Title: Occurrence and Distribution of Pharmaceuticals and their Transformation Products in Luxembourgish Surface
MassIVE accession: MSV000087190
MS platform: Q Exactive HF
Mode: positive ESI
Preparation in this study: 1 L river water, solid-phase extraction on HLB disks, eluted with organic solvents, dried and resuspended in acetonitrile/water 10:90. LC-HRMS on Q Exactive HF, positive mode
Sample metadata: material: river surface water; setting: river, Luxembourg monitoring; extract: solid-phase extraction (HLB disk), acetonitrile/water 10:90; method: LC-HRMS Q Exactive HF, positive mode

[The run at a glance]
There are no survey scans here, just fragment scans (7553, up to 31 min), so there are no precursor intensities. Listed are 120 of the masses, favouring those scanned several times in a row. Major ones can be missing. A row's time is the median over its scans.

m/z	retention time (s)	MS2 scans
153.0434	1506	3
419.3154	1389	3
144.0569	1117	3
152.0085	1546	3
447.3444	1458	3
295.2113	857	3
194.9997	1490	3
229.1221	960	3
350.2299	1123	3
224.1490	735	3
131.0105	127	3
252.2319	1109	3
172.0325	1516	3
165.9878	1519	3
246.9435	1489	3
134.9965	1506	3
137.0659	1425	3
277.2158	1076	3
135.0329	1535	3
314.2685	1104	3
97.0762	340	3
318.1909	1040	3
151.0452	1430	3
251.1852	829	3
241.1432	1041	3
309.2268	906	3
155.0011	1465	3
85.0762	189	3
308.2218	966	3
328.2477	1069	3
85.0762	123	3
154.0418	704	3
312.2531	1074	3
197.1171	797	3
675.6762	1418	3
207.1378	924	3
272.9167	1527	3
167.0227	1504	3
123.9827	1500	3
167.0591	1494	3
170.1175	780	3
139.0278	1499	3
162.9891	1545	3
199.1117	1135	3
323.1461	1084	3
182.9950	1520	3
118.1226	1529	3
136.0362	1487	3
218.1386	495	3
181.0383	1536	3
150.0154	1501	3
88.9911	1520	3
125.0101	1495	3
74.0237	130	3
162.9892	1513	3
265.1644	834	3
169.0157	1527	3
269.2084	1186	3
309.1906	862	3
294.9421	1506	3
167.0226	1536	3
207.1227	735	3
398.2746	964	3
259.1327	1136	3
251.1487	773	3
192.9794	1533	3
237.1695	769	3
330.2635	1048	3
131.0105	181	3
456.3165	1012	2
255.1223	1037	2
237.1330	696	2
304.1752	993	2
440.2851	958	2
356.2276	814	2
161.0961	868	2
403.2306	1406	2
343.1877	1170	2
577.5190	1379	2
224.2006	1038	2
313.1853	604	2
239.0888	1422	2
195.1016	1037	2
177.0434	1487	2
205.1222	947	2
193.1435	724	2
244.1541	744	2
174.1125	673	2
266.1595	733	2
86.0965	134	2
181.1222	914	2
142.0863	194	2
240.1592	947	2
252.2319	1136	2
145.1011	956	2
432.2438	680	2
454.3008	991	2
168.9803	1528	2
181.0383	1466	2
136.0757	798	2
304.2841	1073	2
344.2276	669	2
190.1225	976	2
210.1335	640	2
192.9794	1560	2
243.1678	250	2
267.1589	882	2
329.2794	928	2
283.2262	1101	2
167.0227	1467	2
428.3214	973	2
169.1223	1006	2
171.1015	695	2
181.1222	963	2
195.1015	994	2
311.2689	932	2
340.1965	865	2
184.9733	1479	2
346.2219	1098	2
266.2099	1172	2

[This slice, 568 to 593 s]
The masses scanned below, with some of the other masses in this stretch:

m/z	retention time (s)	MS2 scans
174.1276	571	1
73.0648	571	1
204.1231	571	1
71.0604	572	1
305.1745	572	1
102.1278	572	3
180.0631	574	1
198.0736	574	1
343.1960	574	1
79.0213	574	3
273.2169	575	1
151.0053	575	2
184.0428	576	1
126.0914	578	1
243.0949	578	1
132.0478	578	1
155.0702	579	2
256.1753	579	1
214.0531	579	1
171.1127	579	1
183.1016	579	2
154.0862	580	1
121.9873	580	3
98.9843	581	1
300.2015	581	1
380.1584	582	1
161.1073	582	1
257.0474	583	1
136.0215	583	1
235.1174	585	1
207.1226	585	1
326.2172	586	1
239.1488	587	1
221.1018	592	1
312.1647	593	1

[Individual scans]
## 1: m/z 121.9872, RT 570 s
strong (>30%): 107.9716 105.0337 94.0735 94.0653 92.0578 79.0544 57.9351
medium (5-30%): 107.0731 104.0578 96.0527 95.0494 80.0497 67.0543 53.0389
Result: Not annotated.

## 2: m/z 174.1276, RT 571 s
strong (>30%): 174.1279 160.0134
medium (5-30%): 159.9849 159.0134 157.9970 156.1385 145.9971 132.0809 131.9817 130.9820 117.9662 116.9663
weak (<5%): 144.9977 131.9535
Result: Ion formula probably C12H16N+. This spectrum alone may not be enough to confirm it. Some main peaks are unassigned, so the spectrum may be mixed.

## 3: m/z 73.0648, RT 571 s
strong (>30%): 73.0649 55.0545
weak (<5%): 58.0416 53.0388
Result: Ion C4H9O+, likely [M+H]+ of C4H8O; structure open. Class: Organooxygen compounds.
Fragment ions:
55.0545 = C4H7+ (H2O lost)
73.0649 = precursor
Ranked candidates for C4H8O [M+H]+:
Butanone, CCC(C)=O, p=0.47
2-methylpropanal, CC(C)C=O, p=0.11
none of these, p=0.42

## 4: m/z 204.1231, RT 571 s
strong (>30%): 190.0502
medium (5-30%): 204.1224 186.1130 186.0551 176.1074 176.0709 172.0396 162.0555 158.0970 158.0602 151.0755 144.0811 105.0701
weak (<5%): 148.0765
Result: Ion formula probably C9H18NO4+. Another ion of the same compound would help confirm this.

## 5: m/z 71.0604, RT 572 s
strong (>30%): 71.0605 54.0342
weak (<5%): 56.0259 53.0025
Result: [M+H]+ of C3H6N2; a weak lead is Aminopropionitrile, N#CCCN or something close to it.
Fragment ions:
54.0342 = C3H4N+ (NH3 lost)
71.0605 = precursor
Ranked candidates for C3H6N2 [M+H]+:
Aminopropionitrile, N#CCCN, p=0.48
none of these, p=0.52

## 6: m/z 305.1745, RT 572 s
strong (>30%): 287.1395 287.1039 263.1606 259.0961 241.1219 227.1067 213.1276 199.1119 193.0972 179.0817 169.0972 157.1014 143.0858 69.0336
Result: Ion formula probably C18H25O4+.

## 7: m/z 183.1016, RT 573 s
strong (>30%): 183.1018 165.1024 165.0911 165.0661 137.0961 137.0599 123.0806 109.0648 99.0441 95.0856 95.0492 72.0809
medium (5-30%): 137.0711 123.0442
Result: Ion C10H15O3+, likely [M+H]+ of C10H14O3; structure open.
Fragment ions:
95.0492 = C6H7O+ (C4H8O2 lost)
95.0856 = C7H11+ (C3H4O3 lost)
99.0441 = C5H7O2+ (C5H8O lost)
109.0648 = C7H9O+ (C3H6O2 lost)
123.0442 = C7H7O2+ (C3H8O lost)
123.0806 = C8H11O+ (C2H4O2 lost)
137.0599 = C8H9O2+ (C2H6O lost)
137.0961 = C9H13O+ (CH2O2 lost)
165.0911 = C10H13O2+ (H2O lost)
183.1018 = precursor

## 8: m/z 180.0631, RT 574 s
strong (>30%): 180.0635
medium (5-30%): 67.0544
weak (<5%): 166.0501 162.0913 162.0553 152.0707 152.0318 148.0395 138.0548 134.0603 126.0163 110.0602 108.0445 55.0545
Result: Ion formula probably C7H9F3NO+.
Fragment ions:
55.0545 = C4H7+
67.0544 = C5H7+
110.0602 = C6H8NO+ (CHF3 lost)
126.0163 = C3H3F3NO+ (C4H6 lost)
152.0318 = C5H5F3NO+ (C2H4 lost)
180.0635 = precursor
Ranked candidates for C7H8F3NO [M+H]+:
O=C(N1C=CCCC1)C(F)(F)F (in silico), p=0.13
none of these, p=0.87

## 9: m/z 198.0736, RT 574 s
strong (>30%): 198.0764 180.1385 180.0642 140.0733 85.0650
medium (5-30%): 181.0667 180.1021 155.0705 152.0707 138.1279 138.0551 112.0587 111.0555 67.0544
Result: Ion formula probably C7H13NNaO4+. Another ion of the same compound would help confirm this.

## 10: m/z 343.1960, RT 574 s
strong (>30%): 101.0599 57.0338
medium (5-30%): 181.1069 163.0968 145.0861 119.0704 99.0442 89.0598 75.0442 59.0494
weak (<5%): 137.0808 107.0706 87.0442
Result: Ion C14H31O9+, likely [M+H]+ of C14H30O9; structure open.
Fragment ions:
57.0338 = C3H5O+
59.0494 = C3H7O+
75.0442 = C3H7O2+
89.0598 = C4H9O2+
99.0442 = C5H7O2+
101.0599 = C5H9O2+
119.0704 = C5H11O3+
145.0861 = C7H13O3+
163.0968 = C7H15O4+
181.1069 = C7H17O5+

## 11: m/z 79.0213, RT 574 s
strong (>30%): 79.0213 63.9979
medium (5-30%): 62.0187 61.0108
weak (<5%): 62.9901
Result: C2H6OS, seen as [M+H]+; assigned to Dimethyl sulfoxide, C[S+](C)[O-].
Fragment ions:
61.0108 = C2H5S+ (H2O lost)
79.0213 = precursor
Ranked candidates for C2H6OS [M+H]+:
Dimethyl sulfoxide, C[S+](C)[O-], p=0.90
none of these, p=0.10

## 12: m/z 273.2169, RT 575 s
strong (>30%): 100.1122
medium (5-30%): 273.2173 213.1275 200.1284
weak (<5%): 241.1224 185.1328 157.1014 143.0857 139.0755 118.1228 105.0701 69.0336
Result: Ranked ion formulas (unconfirmed): C14H29N2O3+ 0.59. If right, neutral C14H28N2O3, [M+H]+. Assuming C14H29N2O3+: assigned product ions: 200.1284 C10H18NO3+, 100.1122 C6H14N+.

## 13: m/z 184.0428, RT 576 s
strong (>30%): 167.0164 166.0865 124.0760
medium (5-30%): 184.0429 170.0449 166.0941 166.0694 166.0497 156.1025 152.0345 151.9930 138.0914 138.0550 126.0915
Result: Ion formula probably C8H10NO2S+.
Fragment ions:
124.0760 = C7H10NO+ (COS lost)
138.0550 = C7H8NO2+ (CH2S lost)
151.9930 = C7H4O2S+•
167.0164 = C8H7O2S+ (NH3 lost)
184.0429 = precursor

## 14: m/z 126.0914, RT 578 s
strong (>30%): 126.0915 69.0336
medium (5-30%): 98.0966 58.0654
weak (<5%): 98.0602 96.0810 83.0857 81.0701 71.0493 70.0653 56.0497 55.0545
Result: The ion is C7H12NO+.
Fragment ions:
55.0545 = C4H7+ (C3H5NO lost)
58.0654 = C3H8N+ (C4H4O lost)
69.0336 = C4H5O+ (C3H7N lost)
70.0653 = C4H8N+ (C3H4O lost)
83.0857 = C6H11+ (HNCO lost)
98.0602 = C5H8NO+ (C2H4 lost)
98.0966 = C6H12N+ (CO lost)
126.0915 = precursor

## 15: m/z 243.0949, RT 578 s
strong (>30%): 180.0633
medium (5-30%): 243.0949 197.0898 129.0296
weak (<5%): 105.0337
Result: [M+H]+ of C8H13F3N2O3; best candidate, uncertain: N(6)-trifluoroacetyl-lysine, NC(CCCCNC(=O)C(F)(F)F)C(=O)O.
Fragment ions:
180.0633 = C7H9F3NO+ (CH5NO2 lost)
197.0898 = C7H12F3N2O+ (CH2O2 lost)
243.0949 = precursor
Ranked candidates for C8H13F3N2O3 [M+H]+:
N(6)-trifluoroacetyl-lysine, NC(CCCCNC(=O)C(F)(F)F)C(=O)O, p=0.64
none of these, p=0.36

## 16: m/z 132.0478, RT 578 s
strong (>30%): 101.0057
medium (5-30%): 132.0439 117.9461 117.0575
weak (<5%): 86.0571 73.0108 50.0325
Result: The ion is C5H10NOS+.
Fragment ions:
73.0108 = C3H5S+ (C2H5NO lost)
101.0057 = C4H5OS+ (CH5N lost)

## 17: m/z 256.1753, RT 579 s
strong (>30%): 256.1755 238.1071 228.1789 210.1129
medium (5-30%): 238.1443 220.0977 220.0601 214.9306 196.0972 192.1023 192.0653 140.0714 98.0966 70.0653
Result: The ion is C10H26NO6+. This scan alone may not settle the call.

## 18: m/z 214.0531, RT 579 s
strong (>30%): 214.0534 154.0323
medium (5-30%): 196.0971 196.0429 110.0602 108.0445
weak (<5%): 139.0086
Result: [M+H]+ of C9H11NO3S; best candidate, uncertain: N-(4-hydroxy-3-methylsulfinylphenyl)acetamide, CC(=O)Nc1ccc(O)c(S(C)=O)c1.
Fragment ions:
108.0445 = C6H6NO+
110.0602 = C6H8NO+
154.0323 = C7H8NOS+ (C2H4O2 lost)
196.0429 = C9H10NO2S+ (H2O lost)
214.0534 = precursor
Ranked candidates for C9H11NO3S [M+H]+:
N-(4-hydroxy-3-methylsulfinylphenyl)acetamide, CC(=O)Nc1ccc(O)c(S(C)=O)c1, p=0.66
none of these, p=0.34

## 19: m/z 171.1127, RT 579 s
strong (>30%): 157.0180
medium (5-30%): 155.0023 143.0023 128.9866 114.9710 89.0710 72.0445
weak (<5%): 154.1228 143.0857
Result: Ion formula probably C8H15N2O2+. Some main peaks are unassigned, so the spectrum may be mixed.

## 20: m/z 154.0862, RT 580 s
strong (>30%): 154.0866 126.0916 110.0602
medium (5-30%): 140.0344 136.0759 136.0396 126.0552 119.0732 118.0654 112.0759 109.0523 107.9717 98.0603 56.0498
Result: The ion is C8H12NO2+.
Fragment ions:
56.0498 = C3H6N+ (C5H6O2 lost)
98.0603 = C5H8NO+ (C3H4O lost)
109.0523 = C6H7NO+•
110.0602 = C6H8NO+ (C2H4O lost)
112.0759 = C6H10NO+ (C2H2O lost)
118.0654 = C8H8N+ (2 H2O lost)
119.0732 = C8H9N+•
126.0552 = C6H8NO2+ (C2H4 lost)
126.0916 = C7H12NO+ (CO lost)
136.0759 = C8H10NO+ (H2O lost)
154.0866 = precursor

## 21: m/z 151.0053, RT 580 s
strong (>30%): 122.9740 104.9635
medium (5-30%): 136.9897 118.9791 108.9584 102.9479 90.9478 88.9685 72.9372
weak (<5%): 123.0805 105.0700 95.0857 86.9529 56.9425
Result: Reads as inorganic or metal-containing ion.

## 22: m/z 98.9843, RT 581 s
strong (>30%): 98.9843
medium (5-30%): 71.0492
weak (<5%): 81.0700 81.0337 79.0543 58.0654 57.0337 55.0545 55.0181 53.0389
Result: Unknown.

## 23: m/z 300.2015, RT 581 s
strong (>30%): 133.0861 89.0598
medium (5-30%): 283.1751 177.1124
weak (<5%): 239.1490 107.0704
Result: [M+NH4]+ of C12H26O7: Hexaethylene glycol, OCCOCCOCCOCCOCCOCCO, or an isomer much like it. Class: Organooxygen compounds.
Fragment ions:
89.0598 = C4H9O2+
133.0861 = C6H13O3+
283.1751 = C12H27O7+ (NH3 lost)
Ranked candidates for C12H26O7 [M+NH4]+:
Hexaethylene glycol, OCCOCCOCCOCCOCCOCCO, p=0.47
none of these, p=0.53

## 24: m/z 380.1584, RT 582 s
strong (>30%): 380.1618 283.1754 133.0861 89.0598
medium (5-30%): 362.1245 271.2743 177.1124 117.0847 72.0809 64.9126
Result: Fragments with one fitting formula: 133.0861 C6H13O3+, 89.0598 C4H9O2+, 72.0809 C4H10N+. Ranked ion formulas (unconfirmed): C14H27N3O7P+ 0.25.

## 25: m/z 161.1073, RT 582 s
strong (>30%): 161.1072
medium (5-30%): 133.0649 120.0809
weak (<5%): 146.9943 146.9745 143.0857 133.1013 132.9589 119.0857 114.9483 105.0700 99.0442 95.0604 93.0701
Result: Ion formula probably C10H13N2+.

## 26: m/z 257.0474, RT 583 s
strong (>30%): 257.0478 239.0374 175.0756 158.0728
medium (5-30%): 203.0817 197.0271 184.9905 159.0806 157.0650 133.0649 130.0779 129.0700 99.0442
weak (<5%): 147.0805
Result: Ion C11H13O5S+, likely [M+H]+ of C11H12O5S; structure open.
Fragment ions:
99.0442 = C5H7O2+
129.0700 = C10H9+
130.0779 = C10H10+•
133.0649 = C9H9O+
147.0805 = C10H11O+
157.0650 = C11H9O+
158.0728 = C11H10O+•
159.0806 = C11H11O+ (H2O4S lost)
175.0756 = C11H11O2+ (H2O3S lost)
184.9905 = C7H5O4S+ (C4H8O lost)
197.0271 = C9H9O3S+ (C2H4O2 lost)
239.0374 = C11H11O4S+ (H2O lost)
257.0478 = precursor
Ranked candidates for C11H12O5S [M+H]+:
CC(=O)CCC(=O)c1ccc(S(=O)(=O)O)cc1 (in silico), p=0.10
none of these, p=0.90

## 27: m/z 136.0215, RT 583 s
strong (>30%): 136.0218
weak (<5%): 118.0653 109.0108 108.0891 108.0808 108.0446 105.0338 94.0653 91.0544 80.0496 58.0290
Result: Ion formula probably C7H6NS+.

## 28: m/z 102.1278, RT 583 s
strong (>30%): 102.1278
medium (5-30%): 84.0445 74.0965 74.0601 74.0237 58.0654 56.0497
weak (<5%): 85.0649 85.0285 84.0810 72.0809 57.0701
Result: Ion C6H16N+, likely [M+H]+ of C6H15N; structure open.

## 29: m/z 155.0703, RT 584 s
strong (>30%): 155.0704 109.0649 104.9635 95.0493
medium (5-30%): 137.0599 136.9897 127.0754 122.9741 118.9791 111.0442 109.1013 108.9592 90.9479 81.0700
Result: The ion is C8H11O3+. May be an in-source fragment.
Fragment ions:
81.0700 = C6H9+ (C2H2O3 lost)
95.0493 = C6H7O+ (C2H4O2 lost)
109.0649 = C7H9O+ (CH2O2 lost)
111.0442 = C6H7O2+ (C2H4O lost)
127.0754 = C7H11O2+ (CO lost)
137.0599 = C8H9O2+ (H2O lost)
155.0704 = precursor

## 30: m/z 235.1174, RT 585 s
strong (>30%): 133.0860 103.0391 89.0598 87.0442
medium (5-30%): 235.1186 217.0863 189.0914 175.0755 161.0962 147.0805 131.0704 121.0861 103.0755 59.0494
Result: Ion C10H19O6+, likely [M+H]+ of C10H18O6; structure open.
Fragment ions:
59.0494 = C3H7O+
87.0442 = C4H7O2+
89.0598 = C4H9O2+
103.0391 = C4H7O3+
103.0755 = C5H11O2+
121.0861 = C5H13O3+
131.0704 = C6H11O3+
133.0860 = C6H13O3+
235.1186 = precursor
Ranked candidates:
O=C1COCCOCCOCCOCCO1 as [M+H]+ (in silico), p=0.12
O=C(CO)OCCOCCOCCOCCO as [M+H-H2O]+, p=0.05
none of these, p=0.83

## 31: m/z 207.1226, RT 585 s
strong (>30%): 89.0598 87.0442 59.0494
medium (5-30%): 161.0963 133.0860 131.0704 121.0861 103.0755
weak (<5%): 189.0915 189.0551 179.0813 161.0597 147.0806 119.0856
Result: [M+H]+ of C9H18O5; best candidate, uncertain: methyl 3-[2-(2-methoxyethoxy)ethoxy]propanoate, COCCOCCOCCC(=O)OC.
Fragment ions:
59.0494 = C3H7O+
87.0442 = C4H7O2+
89.0598 = C4H9O2+
103.0755 = C5H11O2+
121.0861 = C5H13O3+ (C4H6O2 lost)
131.0704 = C6H11O3+ (C3H8O2 lost)
133.0860 = C6H13O3+ (C3H6O2 lost)
Ranked candidates for C9H18O5 [M+H]+:
methyl 3-[2-(2-methoxyethoxy)ethoxy]propanoate, COCCOCCOCCC(=O)OC, p=0.61
none of these, p=0.39

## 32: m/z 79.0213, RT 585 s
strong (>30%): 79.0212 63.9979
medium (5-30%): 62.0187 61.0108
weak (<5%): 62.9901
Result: C2H6OS, seen as [M+H]+; assigned to Dimethyl sulfoxide, C[S+](C)[O-].
Fragment ions:
61.0108 = C2H5S+ (H2O lost)
79.0212 = precursor
Ranked candidates for C2H6OS [M+H]+:
Dimethyl sulfoxide, C[S+](C)[O-], p=0.90
none of these, p=0.10

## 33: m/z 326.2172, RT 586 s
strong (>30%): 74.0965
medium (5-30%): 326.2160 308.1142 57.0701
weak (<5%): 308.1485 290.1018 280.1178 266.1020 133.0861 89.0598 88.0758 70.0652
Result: Fragments with one fitting formula: 74.0965 C4H12N+, 57.0701 C4H9+. Ranked ion formulas (unconfirmed): C14H32NO7+ 0.38.

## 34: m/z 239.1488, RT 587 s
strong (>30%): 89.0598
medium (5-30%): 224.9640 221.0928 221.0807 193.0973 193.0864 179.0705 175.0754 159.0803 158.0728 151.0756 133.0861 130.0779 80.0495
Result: Likely pentaethylene glycol, OCCOCCOCCOCCOCCO or a close isomer (C10H22O6, [M+H]+).
Fragment ions:
89.0598 = C4H9O2+
130.0779 = C10H10+•
133.0861 = C6H13O3+
151.0756 = C9H11O2+
Ranked candidates for C10H22O6 [M+H]+:
pentaethylene glycol, OCCOCCOCCOCCOCCO, p=0.43
none of these, p=0.57

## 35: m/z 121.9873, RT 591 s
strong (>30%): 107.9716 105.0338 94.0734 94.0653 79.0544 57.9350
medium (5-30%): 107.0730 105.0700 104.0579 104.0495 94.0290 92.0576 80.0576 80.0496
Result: Unassigned.

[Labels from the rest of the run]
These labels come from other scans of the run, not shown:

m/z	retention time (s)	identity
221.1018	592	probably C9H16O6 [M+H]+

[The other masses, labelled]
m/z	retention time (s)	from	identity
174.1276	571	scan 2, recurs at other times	tentatively C12H16N+ (the spectrum may be mixed) (perhaps background, or a peak's tail)
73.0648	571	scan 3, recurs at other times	probably C4H8O [M+H]+ (perhaps background, or a peak's tail)
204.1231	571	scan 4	tentatively C9H18NO4+
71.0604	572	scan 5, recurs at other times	tentatively Aminopropionitrile or an isomer, C3H6N2 [M+H]+ (perhaps background, or a peak's tail)
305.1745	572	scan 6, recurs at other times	tentatively C18H25O4+ (perhaps background, or a peak's tail)
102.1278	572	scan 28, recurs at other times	probably C6H15N [M+H]+ (perhaps background, or a peak's tail)
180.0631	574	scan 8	tentatively C7H9F3NO+
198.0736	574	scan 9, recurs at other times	tentatively C7H13NNaO4+ (perhaps background, or a peak's tail)
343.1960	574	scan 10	probably C14H30O9 [M+H]+
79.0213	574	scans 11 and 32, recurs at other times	Dimethyl sulfoxide, C2H6OS [M+H]+, usually a lab contaminant (perhaps background, or a peak's tail)
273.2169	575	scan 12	unknown
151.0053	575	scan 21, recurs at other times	probably an inorganic or metal-containing ion (perhaps background, or a peak's tail)
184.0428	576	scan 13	tentatively C8H10NO2S+
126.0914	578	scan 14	C7H12NO+
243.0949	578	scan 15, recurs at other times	tentatively N(6)-trifluoroacetyl-lysine, C8H13F3N2O3 [M+H]+ (perhaps background, or a peak's tail)
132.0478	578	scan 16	C5H10NOS+
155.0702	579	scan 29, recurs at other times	probably C8H11O3+ (perhaps background, or a peak's tail)
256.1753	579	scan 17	probably C10H26NO6+, in a PEG-type series, so probably a contaminant
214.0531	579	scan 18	tentatively N-(4-hydroxy-3-methylsulfinylphenyl)acetamide, C9H11NO3S [M+H]+
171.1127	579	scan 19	tentatively C8H15N2O2+ (the spectrum may be mixed)
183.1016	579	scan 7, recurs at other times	probably C10H14O3 [M+H]+ (perhaps background, or a peak's tail)
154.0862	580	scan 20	C8H12NO2+
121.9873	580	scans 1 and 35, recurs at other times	unknown (perhaps background, or a peak's tail)
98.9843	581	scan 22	unknown
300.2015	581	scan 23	Hexaethylene glycol or an isomer, C12H26O7 [M+NH4]+, usually a lab contaminant
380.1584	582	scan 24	unknown
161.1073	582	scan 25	tentatively C10H13N2+
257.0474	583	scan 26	probably C11H12O5S [M+H]+
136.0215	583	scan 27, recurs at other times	tentatively C7H6NS+ (perhaps background, or a peak's tail)
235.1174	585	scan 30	probably C10H18O6 [M+H]+
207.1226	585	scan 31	tentatively methyl 3-[2-(2-methoxyethoxy)ethoxy]propanoate, C9H18O5 [M+H]+, usually a lab contaminant
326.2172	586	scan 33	unknown
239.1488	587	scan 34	likely pentaethylene glycol or an isomer, C10H22O6 [M+H]+, usually a lab contaminant
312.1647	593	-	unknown